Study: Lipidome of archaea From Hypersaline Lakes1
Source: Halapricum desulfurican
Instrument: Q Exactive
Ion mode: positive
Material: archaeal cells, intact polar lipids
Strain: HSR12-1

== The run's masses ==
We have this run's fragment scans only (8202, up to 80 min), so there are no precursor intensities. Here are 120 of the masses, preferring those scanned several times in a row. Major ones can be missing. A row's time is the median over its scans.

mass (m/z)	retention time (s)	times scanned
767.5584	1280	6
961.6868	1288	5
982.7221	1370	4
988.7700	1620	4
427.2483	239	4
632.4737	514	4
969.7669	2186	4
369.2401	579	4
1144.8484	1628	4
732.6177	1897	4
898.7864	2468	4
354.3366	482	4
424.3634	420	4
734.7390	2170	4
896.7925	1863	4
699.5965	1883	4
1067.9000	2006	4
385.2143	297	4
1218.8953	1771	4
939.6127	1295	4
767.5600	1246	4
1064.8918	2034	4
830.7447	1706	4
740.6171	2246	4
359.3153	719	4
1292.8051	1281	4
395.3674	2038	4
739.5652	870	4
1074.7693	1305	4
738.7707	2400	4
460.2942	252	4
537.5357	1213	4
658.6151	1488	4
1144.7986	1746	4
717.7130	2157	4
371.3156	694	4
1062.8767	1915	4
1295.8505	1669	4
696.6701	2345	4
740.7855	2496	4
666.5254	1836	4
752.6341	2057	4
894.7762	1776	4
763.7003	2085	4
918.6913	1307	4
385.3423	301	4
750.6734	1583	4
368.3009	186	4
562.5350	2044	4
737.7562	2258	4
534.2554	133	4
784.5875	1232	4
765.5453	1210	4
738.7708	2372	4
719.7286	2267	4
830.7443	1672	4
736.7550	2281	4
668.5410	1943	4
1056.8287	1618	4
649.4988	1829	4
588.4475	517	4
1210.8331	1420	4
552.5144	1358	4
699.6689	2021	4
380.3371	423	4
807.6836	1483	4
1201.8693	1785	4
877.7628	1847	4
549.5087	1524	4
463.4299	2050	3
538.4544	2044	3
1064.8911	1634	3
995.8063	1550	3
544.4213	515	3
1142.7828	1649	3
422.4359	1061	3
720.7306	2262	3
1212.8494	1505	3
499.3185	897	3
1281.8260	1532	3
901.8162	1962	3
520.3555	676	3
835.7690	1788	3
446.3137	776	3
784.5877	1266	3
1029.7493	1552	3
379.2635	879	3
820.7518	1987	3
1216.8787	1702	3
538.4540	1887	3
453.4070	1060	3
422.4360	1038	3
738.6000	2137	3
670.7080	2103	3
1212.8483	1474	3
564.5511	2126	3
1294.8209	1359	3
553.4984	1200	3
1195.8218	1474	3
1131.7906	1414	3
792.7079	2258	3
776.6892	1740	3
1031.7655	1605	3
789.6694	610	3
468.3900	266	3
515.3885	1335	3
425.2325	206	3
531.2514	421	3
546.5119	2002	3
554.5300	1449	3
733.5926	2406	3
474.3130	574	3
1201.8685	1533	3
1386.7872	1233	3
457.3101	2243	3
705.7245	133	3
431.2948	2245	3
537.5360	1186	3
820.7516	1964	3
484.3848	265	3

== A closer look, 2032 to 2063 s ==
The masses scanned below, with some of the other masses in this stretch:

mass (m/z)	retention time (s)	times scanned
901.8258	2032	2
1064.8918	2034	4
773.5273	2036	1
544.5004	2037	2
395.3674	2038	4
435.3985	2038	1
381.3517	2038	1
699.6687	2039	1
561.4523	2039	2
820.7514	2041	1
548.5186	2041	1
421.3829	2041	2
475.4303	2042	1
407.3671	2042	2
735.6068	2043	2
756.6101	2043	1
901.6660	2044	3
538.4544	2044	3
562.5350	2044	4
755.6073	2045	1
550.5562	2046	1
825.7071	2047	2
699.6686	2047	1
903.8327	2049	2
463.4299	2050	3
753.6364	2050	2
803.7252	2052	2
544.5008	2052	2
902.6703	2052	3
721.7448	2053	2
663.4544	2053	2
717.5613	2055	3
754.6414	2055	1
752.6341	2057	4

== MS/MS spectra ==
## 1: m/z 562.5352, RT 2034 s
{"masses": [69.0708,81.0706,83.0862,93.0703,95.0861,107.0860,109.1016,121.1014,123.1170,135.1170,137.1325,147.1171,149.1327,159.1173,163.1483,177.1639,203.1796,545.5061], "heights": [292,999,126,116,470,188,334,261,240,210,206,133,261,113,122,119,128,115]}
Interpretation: Composition C40H68N+; not identified further.
Annotated peaks:
69.0708: C5H9+
81.0706: C6H9+
83.0862: C6H11+
93.0703: C7H9+
95.0861: C7H11+
107.0860: C8H11+
109.1016: C8H13+
121.1014: C9H13+
123.1170: C9H15+
135.1170: C10H15+
137.1325: C10H17+
147.1171: C11H15+
149.1327: C11H17+
159.1173: C12H15+
163.1483: C12H19+
177.1639: C13H21+
203.1796: C15H23+

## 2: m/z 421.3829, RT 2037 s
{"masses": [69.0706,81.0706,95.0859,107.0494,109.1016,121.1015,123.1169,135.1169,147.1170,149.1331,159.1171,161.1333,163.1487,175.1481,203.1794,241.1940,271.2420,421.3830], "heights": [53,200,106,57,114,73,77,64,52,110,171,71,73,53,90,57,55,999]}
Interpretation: Composition C31H49+; not identified further.
Annotated peaks:
69.0706: C5H9+
81.0706: C6H9+
95.0859: C7H11+
109.1016: C8H13+
121.1015: C9H13+
123.1169: C9H15+
135.1169: C10H15+
147.1170: C11H15+
149.1331: C11H17+
159.1171: C12H15+
161.1333: C12H17+
163.1487: C12H19+
175.1481: C13H19+
421.3830: precursor

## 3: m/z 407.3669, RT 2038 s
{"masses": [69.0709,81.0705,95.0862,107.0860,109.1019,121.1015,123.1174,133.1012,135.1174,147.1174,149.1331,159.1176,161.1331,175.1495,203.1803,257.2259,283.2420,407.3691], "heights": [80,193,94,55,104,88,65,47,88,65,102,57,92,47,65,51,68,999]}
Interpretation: Composition C30H47+; not identified further. This scan alone may not settle the call.
Annotated peaks:
69.0709: C5H9+
81.0705: C6H9+
95.0862: C7H11+
107.0860: C8H11+
109.1019: C8H13+
121.1015: C9H13+
123.1174: C9H15+
133.1012: C10H13+
135.1174: C10H15+
147.1174: C11H15+
149.1331: C11H17+
159.1176: C12H15+
161.1331: C12H17+
175.1495: C13H19+
203.1803: C15H23+
407.3691: precursor

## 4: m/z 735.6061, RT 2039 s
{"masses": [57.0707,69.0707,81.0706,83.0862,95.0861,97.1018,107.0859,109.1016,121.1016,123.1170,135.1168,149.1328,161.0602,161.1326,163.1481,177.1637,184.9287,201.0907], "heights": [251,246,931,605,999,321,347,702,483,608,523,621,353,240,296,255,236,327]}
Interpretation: Low-mass fragments fit 149.1328 C11H17+, 123.1170 C9H15+, 121.1016 C9H13+, 109.1016 C8H13+, 107.0859 C8H11+, 97.1018 C7H13+, 95.0861 C7H11+, 83.0862 C6H11+, 81.0706 C6H9+, 69.0707 C5H9+.

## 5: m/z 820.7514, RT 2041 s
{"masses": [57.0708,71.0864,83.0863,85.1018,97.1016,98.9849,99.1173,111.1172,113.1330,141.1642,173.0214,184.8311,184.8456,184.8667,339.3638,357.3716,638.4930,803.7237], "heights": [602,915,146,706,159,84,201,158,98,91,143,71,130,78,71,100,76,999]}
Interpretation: Low-mass fragments fit 141.1642 C10H21+, 113.1330 C8H17+, 111.1172 C8H15+, 99.1173 C7H15+, 97.1016 C7H13+, 85.1018 C6H13+, 83.0863 C6H11+.

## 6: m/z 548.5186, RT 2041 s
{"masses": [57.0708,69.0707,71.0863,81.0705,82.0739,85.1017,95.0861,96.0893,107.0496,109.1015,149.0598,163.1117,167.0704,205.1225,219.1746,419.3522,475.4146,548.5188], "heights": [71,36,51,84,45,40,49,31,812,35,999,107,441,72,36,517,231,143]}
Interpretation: Low-mass fragments fit 107.0496 C7H7O+, 81.0705 C6H9+, 71.0863 C5H11+.

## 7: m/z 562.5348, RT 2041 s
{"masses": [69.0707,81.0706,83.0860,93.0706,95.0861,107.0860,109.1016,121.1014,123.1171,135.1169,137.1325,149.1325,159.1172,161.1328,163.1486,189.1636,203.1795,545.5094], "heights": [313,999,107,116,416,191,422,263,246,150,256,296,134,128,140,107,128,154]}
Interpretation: Composition C40H68N+; not identified further.
Annotated peaks:
69.0707: C5H9+
81.0706: C6H9+
83.0860: C6H11+
93.0706: C7H9+
95.0861: C7H11+
107.0860: C8H11+
109.1016: C8H13+
121.1014: C9H13+
123.1171: C9H15+
135.1169: C10H15+
137.1325: C10H17+
149.1325: C11H17+
159.1172: C12H15+
161.1328: C12H17+
163.1486: C12H19+
203.1795: C15H23+
545.5094: C40H65+

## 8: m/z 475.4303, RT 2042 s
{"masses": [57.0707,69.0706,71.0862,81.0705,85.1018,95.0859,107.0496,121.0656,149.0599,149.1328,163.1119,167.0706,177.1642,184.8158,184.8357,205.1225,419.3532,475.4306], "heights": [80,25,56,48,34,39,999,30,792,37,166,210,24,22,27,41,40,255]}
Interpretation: Low-mass fragments fit 107.0496 C7H7O+, 71.0862 C5H11+.

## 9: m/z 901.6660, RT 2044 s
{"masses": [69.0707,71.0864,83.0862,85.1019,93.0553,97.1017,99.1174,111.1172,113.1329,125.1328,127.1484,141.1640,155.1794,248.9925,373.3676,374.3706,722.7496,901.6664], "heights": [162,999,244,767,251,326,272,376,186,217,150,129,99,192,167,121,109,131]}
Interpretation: Ion C47H99O11P2+, likely [M+H]+ of C47H98O11P2; structure open.
Structure candidates for C47H98O11P2 [M+H]+, most likely first:
PGP-Me, COP(=O)(O)OCC(O)COP(=O)(O)OCC(COCCC(C)CCCC(C)CCCC(C)CCCC(C)C)OCCC(C)CCCC(C)CCCC(C)CCCC(C)C, p=0.19
other, p=0.81
Annotated peaks:
69.0707: C5H9+
71.0864: C5H11+
83.0862: C6H11+
85.1019: C6H13+
93.0553: C3H9O3+
97.1017: C7H13+
99.1174: C7H15+
111.1172: C8H15+
113.1329: C8H17+
125.1328: C9H17+
127.1484: C9H19+
141.1640: C10H21+
155.1794: C11H23+
901.6664: precursor

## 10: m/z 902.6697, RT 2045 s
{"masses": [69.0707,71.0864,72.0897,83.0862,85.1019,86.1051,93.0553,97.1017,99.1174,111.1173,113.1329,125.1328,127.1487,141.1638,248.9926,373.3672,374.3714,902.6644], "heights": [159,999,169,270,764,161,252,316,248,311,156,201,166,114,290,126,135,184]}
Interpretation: Best ion formula, uncertain: C47H99O11P2+. The selected precursor is its M+1 isotope peak.

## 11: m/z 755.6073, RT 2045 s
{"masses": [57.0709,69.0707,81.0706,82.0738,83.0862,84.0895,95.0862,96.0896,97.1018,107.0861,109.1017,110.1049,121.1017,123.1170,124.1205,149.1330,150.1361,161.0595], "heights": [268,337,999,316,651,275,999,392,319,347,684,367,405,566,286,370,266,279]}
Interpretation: Low-mass fragments fit 149.1330 C11H17+, 123.1170 C9H15+, 121.1017 C9H13+, 109.1017 C8H13+, 107.0861 C8H11+, 97.1018 C7H13+, 95.0862 C7H11+, 83.0862 C6H11+, 81.0706 C6H9+.

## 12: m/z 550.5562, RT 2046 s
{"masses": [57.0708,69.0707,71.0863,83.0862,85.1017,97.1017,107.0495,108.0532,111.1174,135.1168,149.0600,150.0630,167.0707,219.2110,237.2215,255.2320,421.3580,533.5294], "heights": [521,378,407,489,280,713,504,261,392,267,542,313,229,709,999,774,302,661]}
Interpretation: Low-mass fragments fit 111.1174 C8H15+, 107.0495 C7H7O+, 97.1017 C7H13+, 85.1017 C6H13+, 83.0862 C6H11+, 71.0863 C5H11+, 69.0707 C5H9+.

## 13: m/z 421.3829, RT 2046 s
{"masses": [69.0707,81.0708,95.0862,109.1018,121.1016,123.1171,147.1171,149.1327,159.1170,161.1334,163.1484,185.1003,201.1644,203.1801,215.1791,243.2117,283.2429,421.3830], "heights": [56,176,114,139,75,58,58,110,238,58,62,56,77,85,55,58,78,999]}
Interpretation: Composition C31H49+; not identified further.
Annotated peaks:
69.0707: C5H9+
81.0708: C6H9+
95.0862: C7H11+
109.1018: C8H13+
121.1016: C9H13+
123.1171: C9H15+
147.1171: C11H15+
149.1327: C11H17+
159.1170: C12H15+
161.1334: C12H17+
163.1484: C12H19+
201.1644: C15H21+
203.1801: C15H23+
243.2117: C18H27+
283.2429: C21H31+
421.3830: precursor

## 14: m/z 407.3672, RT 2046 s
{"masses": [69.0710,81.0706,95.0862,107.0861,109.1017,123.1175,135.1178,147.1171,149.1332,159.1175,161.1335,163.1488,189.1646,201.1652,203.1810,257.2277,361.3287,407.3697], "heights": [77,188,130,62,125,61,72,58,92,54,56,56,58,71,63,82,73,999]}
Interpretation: Composition C30H47+; not identified further.
Annotated peaks:
69.0710: C5H9+
81.0706: C6H9+
95.0862: C7H11+
107.0861: C8H11+
109.1017: C8H13+
123.1175: C9H15+
135.1178: C10H15+
147.1171: C11H15+
149.1332: C11H17+
159.1175: C12H15+
161.1335: C12H17+
163.1488: C12H19+
189.1646: C14H21+
201.1652: C15H21+
203.1810: C15H23+
257.2277: C19H29+
407.3697: precursor

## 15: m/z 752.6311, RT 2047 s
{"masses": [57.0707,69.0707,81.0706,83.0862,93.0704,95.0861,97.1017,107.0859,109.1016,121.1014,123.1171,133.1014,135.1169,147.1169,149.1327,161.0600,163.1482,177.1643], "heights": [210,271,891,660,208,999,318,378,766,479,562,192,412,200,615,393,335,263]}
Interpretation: Low-mass fragments fit 133.1014 C10H13+, 123.1171 C9H15+, 121.1014 C9H13+, 109.1016 C8H13+, 107.0859 C8H11+, 97.1017 C7H13+, 95.0861 C7H11+, 93.0704 C7H9+, 83.0862 C6H11+, 81.0706 C6H9+, 69.0707 C5H9+.

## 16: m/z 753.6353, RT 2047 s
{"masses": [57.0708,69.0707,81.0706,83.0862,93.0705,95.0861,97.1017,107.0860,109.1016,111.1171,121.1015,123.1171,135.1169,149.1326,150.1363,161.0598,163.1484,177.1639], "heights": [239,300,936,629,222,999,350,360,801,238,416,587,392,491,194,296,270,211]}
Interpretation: Low-mass fragments fit 123.1171 C9H15+, 121.1015 C9H13+, 111.1171 C8H15+, 109.1016 C8H13+, 107.0860 C8H11+, 97.1017 C7H13+, 95.0861 C7H11+, 93.0705 C7H9+, 83.0862 C6H11+, 81.0706 C6H9+.

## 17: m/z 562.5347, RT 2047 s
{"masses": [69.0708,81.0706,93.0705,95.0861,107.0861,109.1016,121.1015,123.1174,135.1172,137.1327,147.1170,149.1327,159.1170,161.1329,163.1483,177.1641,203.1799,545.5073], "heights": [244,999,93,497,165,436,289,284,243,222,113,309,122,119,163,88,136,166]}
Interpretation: Composition C40H68N+; not identified further.
Annotated peaks:
69.0708: C5H9+
81.0706: C6H9+
93.0705: C7H9+
95.0861: C7H11+
107.0861: C8H11+
109.1016: C8H13+
121.1015: C9H13+
123.1174: C9H15+
135.1172: C10H15+
137.1327: C10H17+
147.1170: C11H15+
149.1327: C11H17+
159.1170: C12H15+
161.1329: C12H17+
163.1483: C12H19+
177.1641: C13H21+
203.1799: C15H23+

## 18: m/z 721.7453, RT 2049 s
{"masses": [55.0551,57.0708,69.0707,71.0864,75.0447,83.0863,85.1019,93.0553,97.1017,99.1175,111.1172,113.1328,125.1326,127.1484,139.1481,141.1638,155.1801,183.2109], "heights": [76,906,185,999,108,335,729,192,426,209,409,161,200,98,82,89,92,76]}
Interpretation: Low-mass fragments fit 155.1801 C11H23+, 127.1484 C9H19+, 125.1326 C9H17+, 113.1328 C8H17+, 111.1172 C8H15+, 99.1175 C7H15+, 97.1017 C7H13+, 93.0553 C3H9O3+, 85.1019 C6H13+, 83.0863 C6H11+, 75.0447 C3H7O2+, 71.0864 C5H11+, 69.0707 C5H9+.

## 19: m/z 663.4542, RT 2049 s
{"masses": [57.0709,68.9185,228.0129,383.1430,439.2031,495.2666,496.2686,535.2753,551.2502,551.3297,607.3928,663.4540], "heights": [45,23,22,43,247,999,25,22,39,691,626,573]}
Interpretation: Putatively Tris(2,4-di-tert-butylphenyl)phosphate (C42H63O4P, [M+H]+): CC(C)(C)c1ccc(OP(=O)(Oc2ccc(C(C)(C)C)cc2C(C)(C)C)Oc2ccc(C(C)(C)C)cc2C(C)(C)C)c(C(C)(C)C)c1.
Annotated peaks:
383.1430: C22H24O4P+
551.3297: C34H48O4P+
607.3928: C38H56O4P+
663.4540: precursor

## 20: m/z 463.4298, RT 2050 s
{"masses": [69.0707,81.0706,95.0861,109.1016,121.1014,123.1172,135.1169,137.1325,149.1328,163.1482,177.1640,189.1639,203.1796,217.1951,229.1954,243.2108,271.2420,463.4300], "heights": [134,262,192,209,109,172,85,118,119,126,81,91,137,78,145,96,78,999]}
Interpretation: Tentative formulas, best first: C34H55+, score 0.47. Low-mass fragments fit 149.1328 C11H17+, 123.1172 C9H15+, 121.1014 C9H13+, 109.1016 C8H13+, 95.0861 C7H11+, 81.0706 C6H9+, 69.0707 C5H9+.

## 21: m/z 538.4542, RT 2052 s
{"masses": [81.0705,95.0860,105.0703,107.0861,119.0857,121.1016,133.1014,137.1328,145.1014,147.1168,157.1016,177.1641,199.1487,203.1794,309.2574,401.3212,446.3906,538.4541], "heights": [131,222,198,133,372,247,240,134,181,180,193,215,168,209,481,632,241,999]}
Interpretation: Low-mass fragments fit 157.1016 C12H13+, 137.1328 C10H17+, 133.1014 C10H13+, 121.1016 C9H13+, 119.0857 C9H11+, 107.0861 C8H11+, 105.0703 C8H9+, 95.0860 C7H11+, 81.0705 C6H9+.

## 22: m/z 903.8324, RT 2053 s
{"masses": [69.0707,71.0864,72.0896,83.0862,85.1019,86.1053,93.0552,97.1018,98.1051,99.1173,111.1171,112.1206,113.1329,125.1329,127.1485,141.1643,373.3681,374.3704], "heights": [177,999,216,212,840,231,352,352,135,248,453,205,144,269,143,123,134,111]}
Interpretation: Low-mass fragments fit 141.1643 C10H21+, 127.1485 C9H19+, 125.1329 C9H17+, 113.1329 C8H17+, 111.1171 C8H15+, 99.1173 C7H15+, 97.1018 C7H13+, 93.0552 C3H9O3+, 85.1019 C6H13+, 83.0862 C6H11+, 69.0707 C5H9+.

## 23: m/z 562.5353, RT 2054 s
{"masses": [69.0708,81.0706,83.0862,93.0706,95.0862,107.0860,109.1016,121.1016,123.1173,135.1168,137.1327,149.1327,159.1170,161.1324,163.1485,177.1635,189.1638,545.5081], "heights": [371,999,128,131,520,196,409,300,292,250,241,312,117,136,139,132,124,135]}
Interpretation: Composition C40H68N+; not identified further.
Annotated peaks:
69.0708: C5H9+
81.0706: C6H9+
83.0862: C6H11+
93.0706: C7H9+
95.0862: C7H11+
107.0860: C8H11+
109.1016: C8H13+
121.1016: C9H13+
123.1173: C9H15+
135.1168: C10H15+
137.1327: C10H17+
149.1327: C11H17+
159.1170: C12H15+
161.1324: C12H17+
163.1485: C12H19+
189.1638: C14H21+

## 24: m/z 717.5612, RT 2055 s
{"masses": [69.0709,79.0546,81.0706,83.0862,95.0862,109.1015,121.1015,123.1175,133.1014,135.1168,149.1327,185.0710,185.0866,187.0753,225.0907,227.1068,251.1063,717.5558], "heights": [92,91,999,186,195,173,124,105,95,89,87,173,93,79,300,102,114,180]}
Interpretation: Composition C51H73O2+; not identified further.
Annotated peaks:
69.0709: C5H9+
79.0546: C6H7+
81.0706: C6H9+
83.0862: C6H11+
95.0862: C7H11+
109.1015: C8H13+
121.1015: C9H13+
123.1175: C9H15+
133.1014: C10H13+
135.1168: C10H15+
149.1327: C11H17+
187.0753: C12H11O2+
227.1068: C15H15O2+
717.5558: precursor

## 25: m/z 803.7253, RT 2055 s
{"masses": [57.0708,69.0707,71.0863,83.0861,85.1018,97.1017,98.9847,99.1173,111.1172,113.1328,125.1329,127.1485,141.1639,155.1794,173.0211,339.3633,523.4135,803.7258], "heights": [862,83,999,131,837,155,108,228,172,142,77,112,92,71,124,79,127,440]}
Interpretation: Best ion formula, uncertain: C48H100O6P+.
Annotated peaks:
57.0708: C4H9+
69.0707: C5H9+
71.0863: C5H11+
83.0861: C6H11+
85.1018: C6H13+
97.1017: C7H13+
98.9847: H4O4P+
99.1173: C7H15+
111.1172: C8H15+
113.1328: C8H17+
125.1329: C9H17+
127.1485: C9H19+
141.1639: C10H21+
155.1794: C11H23+
173.0211: C3H10O6P+
339.3633: C23H47O+
523.4135: C28H60O6P+
803.7258: precursor

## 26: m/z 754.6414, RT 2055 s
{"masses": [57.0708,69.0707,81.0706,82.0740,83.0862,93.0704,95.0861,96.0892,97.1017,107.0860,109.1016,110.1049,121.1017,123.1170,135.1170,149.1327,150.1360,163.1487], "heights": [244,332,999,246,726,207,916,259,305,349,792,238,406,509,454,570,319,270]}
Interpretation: Low-mass fragments fit 163.1487 C12H19+, 149.1327 C11H17+, 135.1170 C10H15+, 123.1170 C9H15+, 121.1017 C9H13+, 109.1016 C8H13+, 107.0860 C8H11+, 97.1017 C7H13+, 95.0861 C7H11+, 93.0704 C7H9+, 83.0862 C6H11+, 81.0706 C6H9+, 69.0707 C5H9+.

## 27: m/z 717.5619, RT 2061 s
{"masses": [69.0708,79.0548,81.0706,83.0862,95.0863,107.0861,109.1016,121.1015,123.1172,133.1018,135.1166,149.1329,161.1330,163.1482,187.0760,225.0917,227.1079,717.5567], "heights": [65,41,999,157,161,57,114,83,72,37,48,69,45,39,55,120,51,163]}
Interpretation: Composition C51H73O2+; not identified further. Likely class: Prenol lipids.
Annotated peaks:
69.0708: C5H9+
79.0548: C6H7+
81.0706: C6H9+
83.0862: C6H11+
95.0863: C7H11+
107.0861: C8H11+
109.1016: C8H13+
121.1015: C9H13+
123.1172: C9H15+
135.1166: C10H15+
149.1329: C11H17+
161.1330: C12H17+
187.0760: C12H11O2+
225.0917: C15H13O2+
227.1079: C15H15O2+
717.5567: precursor

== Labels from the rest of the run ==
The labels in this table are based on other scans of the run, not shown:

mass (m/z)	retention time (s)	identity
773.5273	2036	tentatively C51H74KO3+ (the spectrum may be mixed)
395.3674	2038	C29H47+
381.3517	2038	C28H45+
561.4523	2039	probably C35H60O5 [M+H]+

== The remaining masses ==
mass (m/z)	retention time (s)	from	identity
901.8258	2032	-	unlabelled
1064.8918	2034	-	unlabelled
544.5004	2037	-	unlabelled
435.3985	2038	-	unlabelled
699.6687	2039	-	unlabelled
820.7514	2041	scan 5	unlabelled
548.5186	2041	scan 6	unlabelled
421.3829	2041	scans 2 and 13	C31H49+
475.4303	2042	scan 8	unlabelled
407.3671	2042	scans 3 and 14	probably C30H47+
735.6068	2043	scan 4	unlabelled
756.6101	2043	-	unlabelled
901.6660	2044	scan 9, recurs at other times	probably C47H98O11P2 [M+H]+ (perhaps background, or a peak's tail)
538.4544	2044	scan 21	unlabelled
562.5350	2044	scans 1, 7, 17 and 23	C40H68N+
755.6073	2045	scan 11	unlabelled
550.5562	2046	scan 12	unlabelled
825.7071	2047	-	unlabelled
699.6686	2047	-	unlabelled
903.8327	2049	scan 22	unlabelled
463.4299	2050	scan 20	unlabelled
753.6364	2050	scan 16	unlabelled
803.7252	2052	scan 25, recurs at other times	tentatively C48H100O6P+ (perhaps background, or a peak's tail)
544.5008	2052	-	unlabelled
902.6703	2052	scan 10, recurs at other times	perhaps an isotope peak of C47H99O11P2+ (perhaps background, or a peak's tail)
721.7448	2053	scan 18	unlabelled
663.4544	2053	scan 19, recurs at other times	putatively Tris(2,4-di-tert-butylphenyl)phosphate, C42H63O4P [M+H]+, usually a lab contaminant (perhaps background, or a peak's tail)
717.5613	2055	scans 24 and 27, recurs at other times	C51H73O2+ (perhaps background, or a peak's tail)
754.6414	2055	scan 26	unlabelled
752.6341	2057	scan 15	unlabelled